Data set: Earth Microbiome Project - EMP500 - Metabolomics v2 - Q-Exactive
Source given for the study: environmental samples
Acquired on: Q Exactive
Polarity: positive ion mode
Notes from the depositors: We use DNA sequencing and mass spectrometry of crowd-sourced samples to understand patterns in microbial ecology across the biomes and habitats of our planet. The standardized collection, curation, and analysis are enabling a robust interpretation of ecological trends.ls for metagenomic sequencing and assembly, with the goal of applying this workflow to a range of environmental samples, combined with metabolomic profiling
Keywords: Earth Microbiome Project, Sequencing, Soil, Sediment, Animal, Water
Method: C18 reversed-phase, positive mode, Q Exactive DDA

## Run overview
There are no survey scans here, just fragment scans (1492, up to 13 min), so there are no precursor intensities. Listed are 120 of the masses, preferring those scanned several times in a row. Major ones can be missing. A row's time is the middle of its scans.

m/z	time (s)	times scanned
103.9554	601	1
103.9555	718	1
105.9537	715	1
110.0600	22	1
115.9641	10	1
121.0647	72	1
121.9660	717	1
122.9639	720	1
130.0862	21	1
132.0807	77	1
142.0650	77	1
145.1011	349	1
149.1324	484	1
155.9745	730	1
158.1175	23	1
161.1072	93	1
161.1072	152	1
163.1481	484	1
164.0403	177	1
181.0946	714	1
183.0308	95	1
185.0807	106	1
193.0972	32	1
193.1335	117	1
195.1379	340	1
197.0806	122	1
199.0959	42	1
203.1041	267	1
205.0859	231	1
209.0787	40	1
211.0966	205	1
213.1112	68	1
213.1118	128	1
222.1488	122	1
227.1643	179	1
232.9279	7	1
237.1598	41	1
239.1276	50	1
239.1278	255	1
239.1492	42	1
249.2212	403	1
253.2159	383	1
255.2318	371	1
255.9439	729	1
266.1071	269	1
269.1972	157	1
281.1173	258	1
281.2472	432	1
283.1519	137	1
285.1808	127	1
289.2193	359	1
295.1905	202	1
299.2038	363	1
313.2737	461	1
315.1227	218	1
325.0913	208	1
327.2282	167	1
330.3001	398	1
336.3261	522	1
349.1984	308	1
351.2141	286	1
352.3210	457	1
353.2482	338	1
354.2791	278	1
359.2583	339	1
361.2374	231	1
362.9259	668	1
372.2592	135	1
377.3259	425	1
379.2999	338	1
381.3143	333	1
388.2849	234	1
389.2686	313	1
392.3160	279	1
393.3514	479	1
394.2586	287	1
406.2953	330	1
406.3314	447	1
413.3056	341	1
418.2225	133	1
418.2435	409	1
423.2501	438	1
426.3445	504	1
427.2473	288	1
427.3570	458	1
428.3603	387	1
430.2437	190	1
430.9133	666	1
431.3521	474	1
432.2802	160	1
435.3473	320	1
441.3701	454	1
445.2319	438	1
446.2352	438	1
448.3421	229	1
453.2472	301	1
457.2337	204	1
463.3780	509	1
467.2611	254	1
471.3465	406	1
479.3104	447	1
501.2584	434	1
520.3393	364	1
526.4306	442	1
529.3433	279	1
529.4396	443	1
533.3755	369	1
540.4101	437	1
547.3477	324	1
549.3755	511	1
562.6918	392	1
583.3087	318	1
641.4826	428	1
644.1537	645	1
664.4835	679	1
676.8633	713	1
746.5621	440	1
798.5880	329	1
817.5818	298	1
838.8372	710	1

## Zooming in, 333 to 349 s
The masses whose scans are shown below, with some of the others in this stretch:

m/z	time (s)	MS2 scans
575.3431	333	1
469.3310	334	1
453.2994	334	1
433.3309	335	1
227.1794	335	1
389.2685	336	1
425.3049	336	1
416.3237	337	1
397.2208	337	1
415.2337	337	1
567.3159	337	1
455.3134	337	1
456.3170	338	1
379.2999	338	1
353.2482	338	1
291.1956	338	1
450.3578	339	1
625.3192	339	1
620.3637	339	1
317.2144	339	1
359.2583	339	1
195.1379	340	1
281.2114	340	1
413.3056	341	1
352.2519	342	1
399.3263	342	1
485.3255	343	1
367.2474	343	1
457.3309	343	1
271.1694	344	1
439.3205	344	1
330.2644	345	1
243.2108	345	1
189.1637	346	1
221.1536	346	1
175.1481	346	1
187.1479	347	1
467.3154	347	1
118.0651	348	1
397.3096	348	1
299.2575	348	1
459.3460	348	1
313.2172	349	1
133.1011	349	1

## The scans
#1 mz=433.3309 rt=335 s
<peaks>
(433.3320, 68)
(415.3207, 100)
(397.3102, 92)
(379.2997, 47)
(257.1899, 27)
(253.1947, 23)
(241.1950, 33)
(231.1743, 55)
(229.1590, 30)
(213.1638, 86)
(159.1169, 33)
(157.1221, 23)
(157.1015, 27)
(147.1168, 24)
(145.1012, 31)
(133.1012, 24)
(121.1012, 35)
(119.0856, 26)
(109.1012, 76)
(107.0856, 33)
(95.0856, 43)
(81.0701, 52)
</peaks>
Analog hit: cholestan-6-oxo-3,5-diol (LMST01010126) | CC(C)CCCC(C)C1CCC2C3CC(=O)C4(O)CC(O)CCC4(C)C3CCC12C | [M+H]+ | delta +13.9793 | +O -H2. That gives C27H44O4 ([M+H]+). Treat the relationship as a lead only.
Fragment ions:
m/z 81.0701 C6H9+
m/z 95.0856 C7H11+
m/z 107.0856 C8H11+
m/z 109.1012 C8H13+
m/z 119.0856 C9H11+
m/z 157.1015 C12H13+
m/z 159.1169 C12H15+
m/z 379.2997 C27H39O+ (loss of 3 H2O)
m/z 397.3102 C27H41O2+ (loss of 2 H2O)
m/z 415.3207 C27H43O3+ (loss of H2O)
m/z 433.3320 C27H45O4+ precursor

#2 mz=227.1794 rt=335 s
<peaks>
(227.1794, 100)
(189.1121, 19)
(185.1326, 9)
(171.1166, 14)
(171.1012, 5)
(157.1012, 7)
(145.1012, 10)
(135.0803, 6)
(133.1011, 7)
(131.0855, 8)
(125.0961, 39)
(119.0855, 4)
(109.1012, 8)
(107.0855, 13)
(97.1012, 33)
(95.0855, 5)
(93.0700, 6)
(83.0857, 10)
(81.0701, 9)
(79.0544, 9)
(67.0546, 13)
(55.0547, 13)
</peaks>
Tentative composition C17H23+. Estimated probability 0.72.
Fragment ions:
m/z 55.0547 C4H7+ (loss of C13H16)
m/z 67.0546 C5H7+ (loss of C12H16)
m/z 79.0544 C6H7+ (loss of C11H16)
m/z 81.0701 C6H9+ (loss of C11H14)
m/z 83.0857 C6H11+ (loss of C11H12)
m/z 93.0700 C7H9+ (loss of C10H14)
m/z 95.0855 C7H11+ (loss of C10H12)
m/z 97.1012 C7H13+ (loss of C10H10)
m/z 107.0855 C8H11+ (loss of C9H12)
m/z 109.1012 C8H13+ (loss of C9H10)
m/z 119.0855 C9H11+ (loss of C8H12)
m/z 131.0855 C10H11+ (loss of C7H12)
m/z 157.1012 C12H13+ (loss of C5H10)
m/z 171.1166 C13H15+ (loss of C4H8)
m/z 185.1326 C14H17+ (loss of C3H6)
m/z 227.1794 C17H23+ precursor

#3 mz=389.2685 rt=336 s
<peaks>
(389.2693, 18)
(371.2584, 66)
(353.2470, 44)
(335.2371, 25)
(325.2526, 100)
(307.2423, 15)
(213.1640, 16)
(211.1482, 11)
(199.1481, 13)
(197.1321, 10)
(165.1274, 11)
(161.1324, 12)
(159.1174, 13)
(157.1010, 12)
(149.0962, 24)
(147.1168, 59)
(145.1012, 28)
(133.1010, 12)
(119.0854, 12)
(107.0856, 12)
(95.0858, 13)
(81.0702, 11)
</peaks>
Ion formula C24H37O4+; adduct and structure open. Estimated probability 1.00. Class: Steroids and steroid derivatives.
Fragment ions:
m/z 81.0702 C6H9+
m/z 95.0858 C7H11+
m/z 107.0856 C8H11+
m/z 119.0854 C9H11+
m/z 149.0962 C10H13O+
m/z 157.1010 C12H13+
m/z 159.1174 C12H15+
m/z 161.1324 C12H17+
m/z 165.1274 C11H17O+
m/z 197.1321 C15H17+ (loss of C9H20O4)
m/z 199.1481 C15H19+ (loss of C9H18O4)
m/z 211.1482 C16H19+ (loss of C8H18O4)
m/z 213.1640 C16H21+ (loss of C8H16O4)
m/z 307.2423 C23H31+
m/z 325.2526 C23H33O+ (loss of CH2O2 + H2O)
m/z 335.2371 C24H31O+ (loss of 3 H2O)
m/z 353.2470 C24H33O2+ (loss of 2 H2O)
m/z 371.2584 C24H35O3+ (loss of H2O)
m/z 389.2693 C24H37O4+ precursor

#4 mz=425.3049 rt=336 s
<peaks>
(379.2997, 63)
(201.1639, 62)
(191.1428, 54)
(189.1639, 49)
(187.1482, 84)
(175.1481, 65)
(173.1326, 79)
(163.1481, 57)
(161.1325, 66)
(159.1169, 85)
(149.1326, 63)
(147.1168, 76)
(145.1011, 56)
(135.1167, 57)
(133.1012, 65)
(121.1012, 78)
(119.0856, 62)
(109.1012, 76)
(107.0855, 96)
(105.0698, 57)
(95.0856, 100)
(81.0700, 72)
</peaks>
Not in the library, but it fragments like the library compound (CC1(C(=O)O)CCC2(C)CCC3(C)C(=C2C1)CC(=O)C1C2(C)CCC(=O)C(C)(C)C2CCC13C) offset by -44.0262 = -C2H4O. Formula C28H40O3, [M+H]+. The link is tentative.
Fragment ions:
m/z 81.0700 C6H9+
m/z 95.0856 C7H11+
m/z 105.0698 C8H9+
m/z 107.0855 C8H11+
m/z 109.1012 C8H13+
m/z 119.0856 C9H11+
m/z 135.1167 C10H15+
m/z 149.1326 C11H17+
m/z 159.1169 C12H15+
m/z 161.1325 C12H17+
m/z 163.1481 C12H19+
m/z 173.1326 C13H17+
m/z 175.1481 C13H19+
m/z 187.1482 C14H19+
m/z 189.1639 C14H21+
m/z 379.2997 C27H39O+ (loss of CH2O2)

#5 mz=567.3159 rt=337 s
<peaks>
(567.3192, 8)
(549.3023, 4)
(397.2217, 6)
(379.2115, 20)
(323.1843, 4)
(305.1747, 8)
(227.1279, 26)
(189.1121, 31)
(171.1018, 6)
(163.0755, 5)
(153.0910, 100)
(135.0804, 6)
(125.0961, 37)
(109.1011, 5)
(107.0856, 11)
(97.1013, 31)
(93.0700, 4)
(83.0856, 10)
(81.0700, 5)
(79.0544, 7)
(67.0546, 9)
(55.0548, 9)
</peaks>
Tentative composition C30H47O10+. This ion alone may not settle the call. Estimated probability 0.82.
Fragment ions:
m/z 55.0548 C4H7+
m/z 67.0546 C5H7+
m/z 79.0544 C6H7+
m/z 81.0700 C6H9+
m/z 83.0856 C6H11+
m/z 93.0700 C7H9+
m/z 97.1013 C7H13+
m/z 107.0856 C8H11+
m/z 109.1011 C8H13+
m/z 125.0961 C8H13O+
m/z 135.0804 C9H11O+
m/z 153.0910 C9H13O2+
m/z 163.0755 C10H11O2+
m/z 171.1018 C9H15O3+
m/z 189.1121 C9H17O4+
m/z 227.1279 C12H19O4+
m/z 305.1747 C18H25O4+
m/z 379.2115 C21H31O6+ (loss of C9H16O4)
m/z 397.2217 C21H33O7+ (loss of C9H14O3)
m/z 567.3192 C30H47O10+ precursor

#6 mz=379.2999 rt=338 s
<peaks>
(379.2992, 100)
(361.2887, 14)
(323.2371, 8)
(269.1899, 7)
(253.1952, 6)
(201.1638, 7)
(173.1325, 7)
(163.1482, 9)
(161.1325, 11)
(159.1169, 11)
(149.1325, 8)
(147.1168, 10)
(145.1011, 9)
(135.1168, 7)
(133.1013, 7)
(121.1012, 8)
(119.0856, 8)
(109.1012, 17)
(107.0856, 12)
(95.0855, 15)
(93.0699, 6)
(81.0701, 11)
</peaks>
Ion formula C27H39O+; adduct and structure open. Estimated probability 1.00. Class: Steroids and steroid derivatives.
Fragment ions:
m/z 81.0701 C6H9+
m/z 93.0699 C7H9+
m/z 95.0855 C7H11+
m/z 107.0856 C8H11+
m/z 109.1012 C8H13+
m/z 119.0856 C9H11+
m/z 135.1168 C10H15+
m/z 149.1325 C11H17+
m/z 159.1169 C12H15+
m/z 161.1325 C12H17+
m/z 163.1482 C12H19+
m/z 173.1325 C13H17+
m/z 201.1638 C15H21+ (loss of C12H18O)
m/z 253.1952 C19H25+ (loss of C8H14O)
m/z 269.1899 C19H25O+ (loss of C8H14)
m/z 323.2371 C23H31O+ (loss of C4H8)
m/z 361.2887 C27H37+ (loss of H2O)
m/z 379.2992 C27H39O+ precursor

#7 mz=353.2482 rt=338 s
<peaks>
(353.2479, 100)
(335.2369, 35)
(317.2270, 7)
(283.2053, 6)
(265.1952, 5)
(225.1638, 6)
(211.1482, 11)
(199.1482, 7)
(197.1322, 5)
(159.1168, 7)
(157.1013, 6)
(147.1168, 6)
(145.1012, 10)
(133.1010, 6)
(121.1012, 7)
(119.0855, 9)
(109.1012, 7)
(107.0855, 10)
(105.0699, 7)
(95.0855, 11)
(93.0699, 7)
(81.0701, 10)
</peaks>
Ion formula C24H33O2+; adduct and structure open. May be an in-source fragment. Estimated probability 0.99.
Fragment ions:
m/z 81.0701 C6H9+
m/z 93.0699 C7H9+
m/z 95.0855 C7H11+
m/z 105.0699 C8H9+
m/z 107.0855 C8H11+
m/z 109.1012 C8H13+
m/z 119.0855 C9H11+
m/z 157.1013 C12H13+ (loss of C12H20O2)
m/z 159.1168 C12H15+ (loss of C12H18O2)
m/z 197.1322 C15H17+ (loss of C9H16O2)
m/z 199.1482 C15H19+ (loss of C9H14O2)
m/z 211.1482 C16H19+ (loss of C8H14O2)
m/z 225.1638 C17H21+ (loss of C7H12O2)
m/z 265.1952 C20H25+ (loss of C4H8O2)
m/z 283.2053 C20H27O+ (loss of C4H6O)
m/z 317.2270 C24H29+ (loss of 2 H2O)
m/z 335.2369 C24H31O+ (loss of H2O)
m/z 353.2479 C24H33O2+ precursor

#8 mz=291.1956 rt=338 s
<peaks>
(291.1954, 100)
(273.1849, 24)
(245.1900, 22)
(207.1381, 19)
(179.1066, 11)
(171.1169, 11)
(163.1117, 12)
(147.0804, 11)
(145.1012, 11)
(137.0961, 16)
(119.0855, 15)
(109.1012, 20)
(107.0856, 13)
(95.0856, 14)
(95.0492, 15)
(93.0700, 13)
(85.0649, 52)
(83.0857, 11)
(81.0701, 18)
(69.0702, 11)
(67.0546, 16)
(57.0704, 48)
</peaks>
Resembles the [M+H]+ spectrum of FA 18:4 (m/z 277.2162); the precursor differs by +O -H2. Likely C18H26O3, observed as [M+H]+. The scaffold is a hypothesis.
Fragment ions:
m/z 57.0704 C4H9+
m/z 67.0546 C5H7+
m/z 69.0702 C5H9+
m/z 81.0701 C6H9+
m/z 83.0857 C6H11+
m/z 85.0649 C5H9O+
m/z 93.0700 C7H9+ (loss of C11H18O3)
m/z 95.0492 C6H7O+ (loss of C12H20O2)
m/z 95.0856 C7H11+ (loss of C11H16O3)
m/z 107.0856 C8H11+ (loss of C10H16O3)
m/z 109.1012 C8H13+ (loss of C10H14O3)
m/z 119.0855 C9H11+ (loss of C9H16O3)
m/z 137.0961 C9H13O+ (loss of C9H14O2)
m/z 147.0804 C10H11O+ (loss of C8H16O2)
m/z 163.1117 C11H15O+ (loss of C7H12O2)
m/z 171.1169 C13H15+ (loss of C5H12O3)
m/z 179.1066 C11H15O2+ (loss of C7H12O)
m/z 207.1381 C13H19O2+ (loss of C5H8O)
m/z 273.1849 C18H25O2+ (loss of H2O)
m/z 291.1954 C18H27O3+ precursor

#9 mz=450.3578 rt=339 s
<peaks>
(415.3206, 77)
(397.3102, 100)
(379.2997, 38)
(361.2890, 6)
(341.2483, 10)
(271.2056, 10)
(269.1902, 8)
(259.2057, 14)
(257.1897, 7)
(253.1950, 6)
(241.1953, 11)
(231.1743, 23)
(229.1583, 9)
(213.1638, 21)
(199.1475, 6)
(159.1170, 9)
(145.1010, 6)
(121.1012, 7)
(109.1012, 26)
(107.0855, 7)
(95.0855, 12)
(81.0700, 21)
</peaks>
Appears at about the same time as scan 1, and together they fit one molecule, C27H44O4, as [M+H]+ there and [M+NH4]+ here. The ion is then C27H48NO4+.
Fragment ions:
m/z 81.0700 C6H9+
m/z 95.0855 C7H11+
m/z 107.0855 C8H11+
m/z 109.1012 C8H13+
m/z 159.1170 C12H15+
m/z 199.1475 C15H19+
m/z 213.1638 C16H21+
m/z 241.1953 C18H25+
m/z 361.2890 C27H37+
m/z 379.2997 C27H39O+
m/z 397.3102 C27H41O2+ (loss of 2 H2O + NH3)
m/z 415.3206 C27H43O3+ (loss of H2O + NH3)

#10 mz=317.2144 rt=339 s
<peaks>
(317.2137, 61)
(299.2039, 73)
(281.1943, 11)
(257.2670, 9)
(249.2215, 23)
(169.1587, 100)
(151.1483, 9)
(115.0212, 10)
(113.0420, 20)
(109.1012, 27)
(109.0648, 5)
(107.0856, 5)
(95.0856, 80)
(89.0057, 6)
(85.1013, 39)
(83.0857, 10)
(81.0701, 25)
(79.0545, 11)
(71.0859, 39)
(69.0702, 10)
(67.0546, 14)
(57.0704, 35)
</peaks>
Tentative composition C17H33O3S+. Estimated probability 0.52.
Fragment ions:
m/z 57.0704 C4H9+
m/z 67.0546 C5H7+
m/z 69.0702 C5H9+
m/z 71.0859 C5H11+
m/z 79.0545 C6H7+
m/z 81.0701 C6H9+
m/z 83.0857 C6H11+
m/z 85.1013 C6H13+
m/z 89.0057 C3H5OS+
m/z 95.0856 C7H11+
m/z 107.0856 C8H11+
m/z 109.0648 C7H9O+
m/z 109.1012 C8H13+
m/z 113.0420 C6H9S+
m/z 115.0212 C5H7OS+
m/z 151.1483 C11H19+ (loss of C6H14O3S)
m/z 169.1587 C11H21O+ (loss of C6H12O2S)
m/z 249.2215 C17H29O+
m/z 299.2039 C17H31O2S+ (loss of H2O)
m/z 317.2137 C17H33O3S+ precursor

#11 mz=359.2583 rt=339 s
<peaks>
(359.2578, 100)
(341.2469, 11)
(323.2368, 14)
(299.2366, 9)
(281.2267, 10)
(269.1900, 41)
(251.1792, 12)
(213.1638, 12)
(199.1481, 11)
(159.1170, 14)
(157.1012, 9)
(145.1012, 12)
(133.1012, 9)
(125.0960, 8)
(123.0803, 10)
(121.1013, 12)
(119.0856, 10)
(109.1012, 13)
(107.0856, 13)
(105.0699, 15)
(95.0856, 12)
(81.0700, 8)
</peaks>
Ion formula C23H35O3+; adduct and structure open. Estimated probability 1.00.
Fragment ions:
m/z 81.0700 C6H9+
m/z 95.0856 C7H11+
m/z 105.0699 C8H9+
m/z 107.0856 C8H11+
m/z 109.1012 C8H13+
m/z 119.0856 C9H11+
m/z 123.0803 C8H11O+
m/z 125.0960 C8H13O+
m/z 157.1012 C12H13+
m/z 159.1170 C12H15+
m/z 199.1481 C15H19+ (loss of C8H16O3)
m/z 213.1638 C16H21+ (loss of C7H14O3)
m/z 269.1900 C19H25O+ (loss of C4H10O2)
m/z 281.2267 C21H29+ (loss of C2H6O3)
m/z 299.2366 C21H31O+ (loss of C2H4O2)
m/z 323.2368 C23H31O+ (loss of 2 H2O)
m/z 341.2469 C23H33O2+ (loss of H2O)
m/z 359.2578 C23H35O3+ precursor

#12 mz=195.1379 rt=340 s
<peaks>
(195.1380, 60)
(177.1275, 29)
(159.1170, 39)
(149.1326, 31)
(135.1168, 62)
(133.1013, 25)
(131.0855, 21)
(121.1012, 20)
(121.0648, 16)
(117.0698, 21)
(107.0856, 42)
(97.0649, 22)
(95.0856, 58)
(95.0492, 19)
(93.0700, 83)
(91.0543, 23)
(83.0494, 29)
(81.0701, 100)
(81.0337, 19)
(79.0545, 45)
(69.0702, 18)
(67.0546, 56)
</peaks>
Ion formula C12H19O2+; adduct and structure open. Estimated probability 1.00.
Fragment ions:
m/z 67.0546 C5H7+ (loss of C7H12O2)
m/z 69.0702 C5H9+ (loss of C7H10O2)
m/z 79.0545 C6H7+ (loss of C6H12O2)
m/z 81.0337 C5H5O+ (loss of C7H14O)
m/z 81.0701 C6H9+ (loss of C6H10O2)
m/z 83.0494 C5H7O+ (loss of C7H12O)
m/z 91.0543 C7H7+ (loss of C5H12O2)
m/z 93.0700 C7H9+ (loss of C5H10O2)
m/z 95.0492 C6H7O+ (loss of C6H12O)
m/z 95.0856 C7H11+ (loss of C5H8O2)
m/z 97.0649 C6H9O+ (loss of C6H10O)
m/z 107.0856 C8H11+ (loss of C4H8O2)
m/z 117.0698 C9H9+
m/z 121.0648 C8H9O+ (loss of C4H10O)
m/z 131.0855 C10H11+
m/z 135.1168 C10H15+ (loss of C2H4O2)
m/z 149.1326 C11H17+ (loss of CH2O2)
m/z 159.1170 C12H15+ (loss of 2 H2O)
m/z 177.1275 C12H17O+ (loss of H2O)
m/z 195.1380 C12H19O2+ precursor

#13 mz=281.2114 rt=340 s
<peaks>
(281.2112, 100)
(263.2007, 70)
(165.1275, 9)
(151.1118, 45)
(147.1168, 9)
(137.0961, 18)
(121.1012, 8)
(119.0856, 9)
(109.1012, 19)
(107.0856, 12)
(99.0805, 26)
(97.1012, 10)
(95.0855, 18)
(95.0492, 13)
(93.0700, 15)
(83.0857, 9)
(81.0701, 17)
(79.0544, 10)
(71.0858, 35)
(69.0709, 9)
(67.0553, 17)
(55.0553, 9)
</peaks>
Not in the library, but it fragments like FA 18:3;O offset by -14.0157 = -CH2. That gives C17H28O3 ([M+H]+). Suggests one CH2 fewer (demethylated form or lower homolog). Treat the relationship as a lead only.
Fragment ions:
m/z 71.0858 C5H11+
m/z 79.0544 C6H7+
m/z 81.0701 C6H9+
m/z 83.0857 C6H11+ (loss of C11H18O3)
m/z 93.0700 C7H9+ (loss of C10H20O3)
m/z 95.0492 C6H7O+ (loss of C11H22O2)
m/z 95.0855 C7H11+ (loss of C10H18O3)
m/z 97.1012 C7H13+ (loss of C10H16O3)
m/z 99.0805 C6H11O+ (loss of C11H18O2)
m/z 107.0856 C8H11+ (loss of C9H18O3)
m/z 109.1012 C8H13+ (loss of C9H16O3)
m/z 119.0856 C9H11+ (loss of C8H18O3)
m/z 137.0961 C9H13O+ (loss of C8H16O2)
m/z 151.1118 C10H15O+ (loss of C7H14O2)
m/z 165.1275 C11H17O+ (loss of C6H12O2)
m/z 263.2007 C17H27O2+ (loss of H2O)
m/z 281.2112 C17H29O3+ precursor

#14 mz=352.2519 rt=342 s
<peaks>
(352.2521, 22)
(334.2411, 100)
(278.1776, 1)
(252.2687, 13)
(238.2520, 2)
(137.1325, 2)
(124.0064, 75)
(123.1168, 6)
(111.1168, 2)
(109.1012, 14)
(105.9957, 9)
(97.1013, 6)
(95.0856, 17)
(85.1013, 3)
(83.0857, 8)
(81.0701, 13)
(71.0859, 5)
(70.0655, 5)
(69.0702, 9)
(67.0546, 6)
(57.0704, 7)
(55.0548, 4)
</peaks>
Likely formula C17H37NO4S ([M+H]+, ion C17H38NO4S+). Estimated probability 0.98. Class: Organic sulfonic acids and derivatives.
Fragment ions:
m/z 55.0548 C4H7+
m/z 57.0704 C4H9+
m/z 67.0546 C5H7+
m/z 69.0702 C5H9+
m/z 70.0655 C4H8N+
m/z 71.0859 C5H11+
m/z 81.0701 C6H9+
m/z 83.0857 C6H11+
m/z 95.0856 C7H11+
m/z 97.1013 C7H13+
m/z 105.9957 C2H4NO2S+
m/z 109.1012 C8H13+
m/z 123.1168 C9H15+
m/z 124.0064 C2H6NO3S+
m/z 252.2687 C17H34N+
m/z 334.2411 C17H36NO3S+ (loss of H2O)
m/z 352.2521 C17H38NO4S+ precursor

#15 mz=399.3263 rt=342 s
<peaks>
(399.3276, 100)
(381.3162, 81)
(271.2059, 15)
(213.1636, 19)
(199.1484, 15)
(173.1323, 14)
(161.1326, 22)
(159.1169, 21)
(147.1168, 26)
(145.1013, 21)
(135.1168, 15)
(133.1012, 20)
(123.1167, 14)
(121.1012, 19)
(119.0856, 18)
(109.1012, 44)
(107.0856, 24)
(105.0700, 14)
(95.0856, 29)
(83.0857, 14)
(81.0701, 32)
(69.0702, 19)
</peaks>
Ion formula C27H43O2+; adduct and structure open. Estimated probability 1.00. Class: Steroids and steroid derivatives.
Fragment ions:
m/z 69.0702 C5H9+
m/z 81.0701 C6H9+
m/z 83.0857 C6H11+
m/z 95.0856 C7H11+
m/z 105.0700 C8H9+
m/z 107.0856 C8H11+
m/z 109.1012 C8H13+
m/z 119.0856 C9H11+
m/z 123.1167 C9H15+
m/z 135.1168 C10H15+
m/z 159.1169 C12H15+
m/z 161.1326 C12H17+
m/z 173.1323 C13H17+
m/z 199.1484 C15H19+
m/z 213.1636 C16H21+ (loss of C11H22O2)
m/z 271.2059 C19H27O+ (loss of C8H16O)
m/z 381.3162 C27H41O+ (loss of H2O)
m/z 399.3276 C27H43O2+ precursor

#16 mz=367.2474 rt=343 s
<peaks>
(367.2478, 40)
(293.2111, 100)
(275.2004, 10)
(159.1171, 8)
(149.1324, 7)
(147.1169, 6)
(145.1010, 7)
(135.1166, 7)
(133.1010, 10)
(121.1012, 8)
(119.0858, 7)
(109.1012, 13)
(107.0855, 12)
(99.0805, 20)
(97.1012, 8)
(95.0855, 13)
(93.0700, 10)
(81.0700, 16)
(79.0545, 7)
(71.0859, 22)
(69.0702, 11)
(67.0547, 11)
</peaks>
Ion formula C21H35O5+; adduct and structure open. Estimated probability 0.96.
Fragment ions:
m/z 67.0547 C5H7+
m/z 69.0702 C5H9+
m/z 71.0859 C5H11+
m/z 79.0545 C6H7+
m/z 81.0700 C6H9+
m/z 93.0700 C7H9+
m/z 95.0855 C7H11+
m/z 97.1012 C7H13+
m/z 99.0805 C6H11O+
m/z 107.0855 C8H11+
m/z 109.1012 C8H13+
m/z 119.0858 C9H11+
m/z 135.1166 C10H15+
m/z 149.1324 C11H17+
m/z 159.1171 C12H15+
m/z 275.2004 C18H27O2+ (loss of C3H8O3)
m/z 293.2111 C18H29O3+ (loss of C3H6O2)
m/z 367.2478 C21H35O5+ precursor

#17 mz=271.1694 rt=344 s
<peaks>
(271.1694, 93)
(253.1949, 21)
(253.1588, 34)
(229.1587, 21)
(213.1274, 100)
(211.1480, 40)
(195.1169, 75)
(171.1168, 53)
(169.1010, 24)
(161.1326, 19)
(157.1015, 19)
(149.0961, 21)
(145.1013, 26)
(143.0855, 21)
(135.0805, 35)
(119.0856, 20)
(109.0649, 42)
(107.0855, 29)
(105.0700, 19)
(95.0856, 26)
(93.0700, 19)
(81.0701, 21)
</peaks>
Ion formula C18H23O2+; adduct and structure open. Estimated probability 0.99.
Fragment ions:
m/z 81.0701 C6H9+ (loss of C12H14O2)
m/z 93.0700 C7H9+ (loss of C11H14O2)
m/z 95.0856 C7H11+ (loss of C11H12O2)
m/z 105.0700 C8H9+ (loss of C10H14O2)
m/z 107.0855 C8H11+ (loss of C10H12O2)
m/z 109.0649 C7H9O+ (loss of C11H14O)
m/z 119.0856 C9H11+ (loss of C9H12O2)
m/z 135.0805 C9H11O+ (loss of C9H12O)
m/z 143.0855 C11H11+ (loss of C7H12O2)
m/z 149.0961 C10H13O+ (loss of C8H10O)
m/z 157.1015 C12H13+ (loss of C6H10O2)
m/z 161.1326 C12H17+ (loss of C6H6O2)
m/z 169.1010 C13H13+ (loss of C5H10O2)
m/z 171.1168 C13H15+ (loss of C5H8O2)
m/z 195.1169 C15H15+ (loss of C3H8O2)
m/z 211.1480 C16H19+ (loss of C2H4O2)
m/z 213.1274 C15H17O+ (loss of C3H6O)
m/z 229.1587 C16H21O+ (loss of C2H2O)
m/z 253.1588 C18H21O+ (loss of H2O)
m/z 271.1694 C18H23O2+ precursor

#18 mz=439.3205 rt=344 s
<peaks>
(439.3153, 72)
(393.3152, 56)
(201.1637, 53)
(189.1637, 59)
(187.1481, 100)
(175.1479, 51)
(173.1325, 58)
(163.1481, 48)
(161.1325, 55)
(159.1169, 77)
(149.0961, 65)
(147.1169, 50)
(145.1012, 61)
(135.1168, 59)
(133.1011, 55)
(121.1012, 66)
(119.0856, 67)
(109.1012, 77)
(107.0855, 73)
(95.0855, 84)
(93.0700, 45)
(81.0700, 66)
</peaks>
Level 3: related to the [M+H-H2O]+ ion of a known compound, CC(=CCCC(C)C1CCC2(C)C3=CCC4C(C)(C)C(=O)CCC4(C)C3CCC12C)C(=O)O, with +O -CH2 (+1.9793 Da). Ion formula C29H43O3+. The formula is firmer than the structure.
Fragment ions:
m/z 81.0700 C6H9+
m/z 93.0700 C7H9+
m/z 95.0855 C7H11+
m/z 107.0855 C8H11+
m/z 109.1012 C8H13+
m/z 119.0856 C9H11+
m/z 135.1168 C10H15+
m/z 149.0961 C10H13O+
m/z 159.1169 C12H15+
m/z 161.1325 C12H17+
m/z 163.1481 C12H19+
m/z 173.1325 C13H17+
m/z 175.1479 C13H19+
m/z 187.1481 C14H19+
m/z 189.1637 C14H21+
m/z 201.1637 C15H21+
m/z 439.3153 C29H43O3+ precursor

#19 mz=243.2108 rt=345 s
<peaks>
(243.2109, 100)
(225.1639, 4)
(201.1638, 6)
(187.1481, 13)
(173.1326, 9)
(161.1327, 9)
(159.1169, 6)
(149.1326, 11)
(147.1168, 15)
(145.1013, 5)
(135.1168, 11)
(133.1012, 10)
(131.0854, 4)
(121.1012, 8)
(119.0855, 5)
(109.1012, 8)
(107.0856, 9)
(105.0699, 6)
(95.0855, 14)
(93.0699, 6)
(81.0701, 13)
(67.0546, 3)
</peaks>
Ion formula C18H27+; adduct and structure open. Estimated probability 1.00.
Fragment ions:
m/z 67.0546 C5H7+ (loss of C13H20)
m/z 81.0701 C6H9+ (loss of C12H18)
m/z 93.0699 C7H9+ (loss of C11H18)
m/z 95.0855 C7H11+ (loss of C11H16)
m/z 105.0699 C8H9+ (loss of C10H18)
m/z 107.0856 C8H11+ (loss of C10H16)
m/z 109.1012 C8H13+ (loss of C10H14)
m/z 119.0855 C9H11+ (loss of C9H16)
m/z 131.0854 C10H11+ (loss of C8H16)
m/z 135.1168 C10H15+ (loss of C8H12)
m/z 149.1326 C11H17+ (loss of C7H10)
m/z 159.1169 C12H15+ (loss of C6H12)
m/z 161.1327 C12H17+ (loss of C6H10)
m/z 173.1326 C13H17+ (loss of C5H10)
m/z 187.1481 C14H19+ (loss of C4H8)
m/z 201.1638 C15H21+ (loss of C3H6)
m/z 243.2109 C18H27+ precursor

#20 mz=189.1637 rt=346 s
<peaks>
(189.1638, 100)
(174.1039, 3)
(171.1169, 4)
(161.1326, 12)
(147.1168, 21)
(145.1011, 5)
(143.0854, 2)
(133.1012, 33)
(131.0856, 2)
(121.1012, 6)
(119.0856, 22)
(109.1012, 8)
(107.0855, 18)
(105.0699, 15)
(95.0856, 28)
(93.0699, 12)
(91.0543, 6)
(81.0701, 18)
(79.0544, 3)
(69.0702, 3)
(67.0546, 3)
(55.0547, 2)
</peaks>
Ion formula C14H21+; adduct and structure open. Estimated probability 1.00.
Fragment ions:
m/z 55.0547 C4H7+ (loss of C10H14)
m/z 67.0546 C5H7+ (loss of C9H14)
m/z 69.0702 C5H9+ (loss of C9H12)
m/z 79.0544 C6H7+ (loss of C8H14)
m/z 81.0701 C6H9+ (loss of C8H12)
m/z 91.0543 C7H7+ (loss of C7H14)
m/z 93.0699 C7H9+ (loss of C7H12)
m/z 95.0856 C7H11+ (loss of C7H10)
m/z 105.0699 C8H9+ (loss of C6H12)
m/z 107.0855 C8H11+ (loss of C6H10)
m/z 109.1012 C8H13+ (loss of C6H8)
m/z 119.0856 C9H11+ (loss of C5H10)
m/z 131.0856 C10H11+ (loss of C4H10)
m/z 161.1326 C12H17+ (loss of C2H4)
m/z 189.1638 C14H21+ precursor

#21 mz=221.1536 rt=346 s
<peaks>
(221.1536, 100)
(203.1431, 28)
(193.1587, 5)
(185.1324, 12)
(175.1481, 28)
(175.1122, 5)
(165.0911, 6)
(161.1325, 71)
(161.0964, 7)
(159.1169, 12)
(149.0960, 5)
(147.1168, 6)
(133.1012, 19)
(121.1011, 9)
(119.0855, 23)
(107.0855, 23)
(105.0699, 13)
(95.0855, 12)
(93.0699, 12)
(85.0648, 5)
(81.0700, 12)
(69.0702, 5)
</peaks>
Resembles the [M+H-H2O]+ spectrum of Walleminone (C=C1CC(O)C(O)C(C)C(=O)CC2C1CC2(C)C, m/z 235.1693); the precursor differs by -CH2. Ion formula C14H21O2+. The link is tentative.
Fragment ions:
m/z 69.0702 C5H9+ (loss of C9H12O2)
m/z 81.0700 C6H9+ (loss of C8H12O2)
m/z 93.0699 C7H9+ (loss of C7H12O2)
m/z 95.0855 C7H11+ (loss of C7H10O2)
m/z 105.0699 C8H9+ (loss of C6H12O2)
m/z 107.0855 C8H11+ (loss of C6H10O2)
m/z 119.0855 C9H11+ (loss of C5H10O2)
m/z 149.0960 C10H13O+ (loss of C4H8O)
m/z 159.1169 C12H15+ (loss of C2H6O2)
m/z 161.0964 C11H13O+ (loss of C3H8O)
m/z 161.1325 C12H17+ (loss of C2H4O2)
m/z 165.0911 C10H13O2+ (loss of C4H8)
m/z 175.1122 C12H15O+ (loss of C2H6O)
m/z 175.1481 C13H19+ (loss of CH2O2)
m/z 185.1324 C14H17+ (loss of 2 H2O)
m/z 203.1431 C14H19O+ (loss of H2O)
m/z 221.1536 C14H21O2+ precursor

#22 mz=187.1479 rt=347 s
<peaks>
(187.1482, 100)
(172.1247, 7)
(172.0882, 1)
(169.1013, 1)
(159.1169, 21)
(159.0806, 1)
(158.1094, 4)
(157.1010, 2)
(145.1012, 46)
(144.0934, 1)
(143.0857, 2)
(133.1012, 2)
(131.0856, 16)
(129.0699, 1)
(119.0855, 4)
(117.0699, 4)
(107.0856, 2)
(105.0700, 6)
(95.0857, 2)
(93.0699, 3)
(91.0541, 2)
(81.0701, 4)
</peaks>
Ion formula C14H19+; adduct and structure open. Estimated probability 1.00.
Fragment ions:
m/z 81.0701 C6H9+ (loss of C8H10)
m/z 91.0541 C7H7+ (loss of C7H12)
m/z 93.0699 C7H9+ (loss of C7H10)
m/z 95.0857 C7H11+ (loss of C7H8)
m/z 105.0700 C8H9+ (loss of C6H10)
m/z 107.0856 C8H11+ (loss of C6H8)
m/z 117.0699 C9H9+ (loss of C5H10)
m/z 119.0855 C9H11+ (loss of C5H8)
m/z 131.0856 C10H11+ (loss of C4H8)
m/z 143.0857 C11H11+ (loss of C3H8)
m/z 157.1010 C12H13+ (loss of C2H6)
m/z 159.1169 C12H15+ (loss of C2H4)
m/z 172.1247 C13H16+•
m/z 187.1482 C14H19+ precursor

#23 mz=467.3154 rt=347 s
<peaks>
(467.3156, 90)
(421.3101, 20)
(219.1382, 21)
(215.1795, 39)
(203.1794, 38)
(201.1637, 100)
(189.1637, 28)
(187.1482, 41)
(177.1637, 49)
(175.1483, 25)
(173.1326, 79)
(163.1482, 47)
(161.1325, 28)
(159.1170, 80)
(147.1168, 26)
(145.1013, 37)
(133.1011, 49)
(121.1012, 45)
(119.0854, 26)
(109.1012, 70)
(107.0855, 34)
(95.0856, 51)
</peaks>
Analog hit: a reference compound | C=C(C)C1CCC2(C(=O)O)CCC3(C)C(CCC4C5(C)CCC(=O)C(C)(C)C5C(O)CC43C)C12 | [M+H-H2O]+ | delta +13.9793 | +O -H2. That gives C30H43O4+. Treat the relationship as a lead only.
Fragment ions:
m/z 107.0855 C8H11+
m/z 109.1012 C8H13+
m/z 119.0854 C9H11+
m/z 159.1170 C12H15+
m/z 161.1325 C12H17+
m/z 163.1482 C12H19+
m/z 173.1326 C13H17+
m/z 175.1483 C13H19+
m/z 177.1637 C13H21+
m/z 187.1482 C14H19+
m/z 189.1637 C14H21+
m/z 201.1637 C15H21+
m/z 203.1794 C15H23+
m/z 215.1795 C16H23+
m/z 219.1382 C14H19O2+
m/z 421.3101 C29H41O2+ (loss of CH2O2)
m/z 467.3156 C30H43O4+ precursor

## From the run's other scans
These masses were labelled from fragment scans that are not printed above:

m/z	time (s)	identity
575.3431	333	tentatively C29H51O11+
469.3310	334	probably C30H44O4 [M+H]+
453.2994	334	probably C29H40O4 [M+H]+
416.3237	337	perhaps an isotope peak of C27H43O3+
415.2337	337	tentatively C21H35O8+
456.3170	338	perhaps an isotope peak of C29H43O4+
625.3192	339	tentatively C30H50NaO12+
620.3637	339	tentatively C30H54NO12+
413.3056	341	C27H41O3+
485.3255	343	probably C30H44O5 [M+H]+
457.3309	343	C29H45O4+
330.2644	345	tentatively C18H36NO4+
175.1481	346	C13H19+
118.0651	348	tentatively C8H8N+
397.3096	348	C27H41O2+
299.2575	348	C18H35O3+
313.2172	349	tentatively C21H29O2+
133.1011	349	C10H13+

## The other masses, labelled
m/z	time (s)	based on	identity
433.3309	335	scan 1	probably C27H44O4 [M+H]+
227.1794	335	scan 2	tentatively C17H23+
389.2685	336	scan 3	C24H37O4+
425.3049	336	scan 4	probably C28H40O3 [M+H]+
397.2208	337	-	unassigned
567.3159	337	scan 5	tentatively C30H47O10+
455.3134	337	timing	probably [M+Na]+ of the molecule that gives 433.3309 (C27H44O4)
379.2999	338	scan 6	C27H39O+
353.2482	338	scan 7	C24H33O2+
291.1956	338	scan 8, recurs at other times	probably C18H26O3 [M+H]+ (perhaps background, or a peak's tail)
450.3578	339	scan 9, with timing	probably [M+NH4]+ of the molecule that gives 433.3309 (C27H44O4)
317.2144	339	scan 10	tentatively C17H33O3S+
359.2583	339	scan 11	C23H35O3+
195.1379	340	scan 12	C12H19O2+
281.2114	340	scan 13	probably C17H28O3 [M+H]+
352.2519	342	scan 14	probably C17H37NO4S [M+H]+
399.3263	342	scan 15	C27H43O2+
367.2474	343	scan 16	C21H35O5+
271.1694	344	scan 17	C18H23O2+
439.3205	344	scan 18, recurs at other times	C29H43O3+ (perhaps background, or a peak's tail)
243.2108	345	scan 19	C18H27+
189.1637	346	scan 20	C14H21+
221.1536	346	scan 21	C14H21O2+
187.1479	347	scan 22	C14H19+
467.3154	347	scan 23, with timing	probably [M+H-H2O]+ of the molecule that gives 485.3255 (C30H44O5)
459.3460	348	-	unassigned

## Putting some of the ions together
- At 335 s, 3 masses probably come from one molecule, C27H44O4: 433.3309 [M+H]+, 455.3134 [M+Na]+ and 450.3578 [M+NH4]+.
- At 343 s, 2 masses probably come from one molecule, C30H44O5: 485.3255 [M+H]+ and 467.3154 [M+H-H2O]+.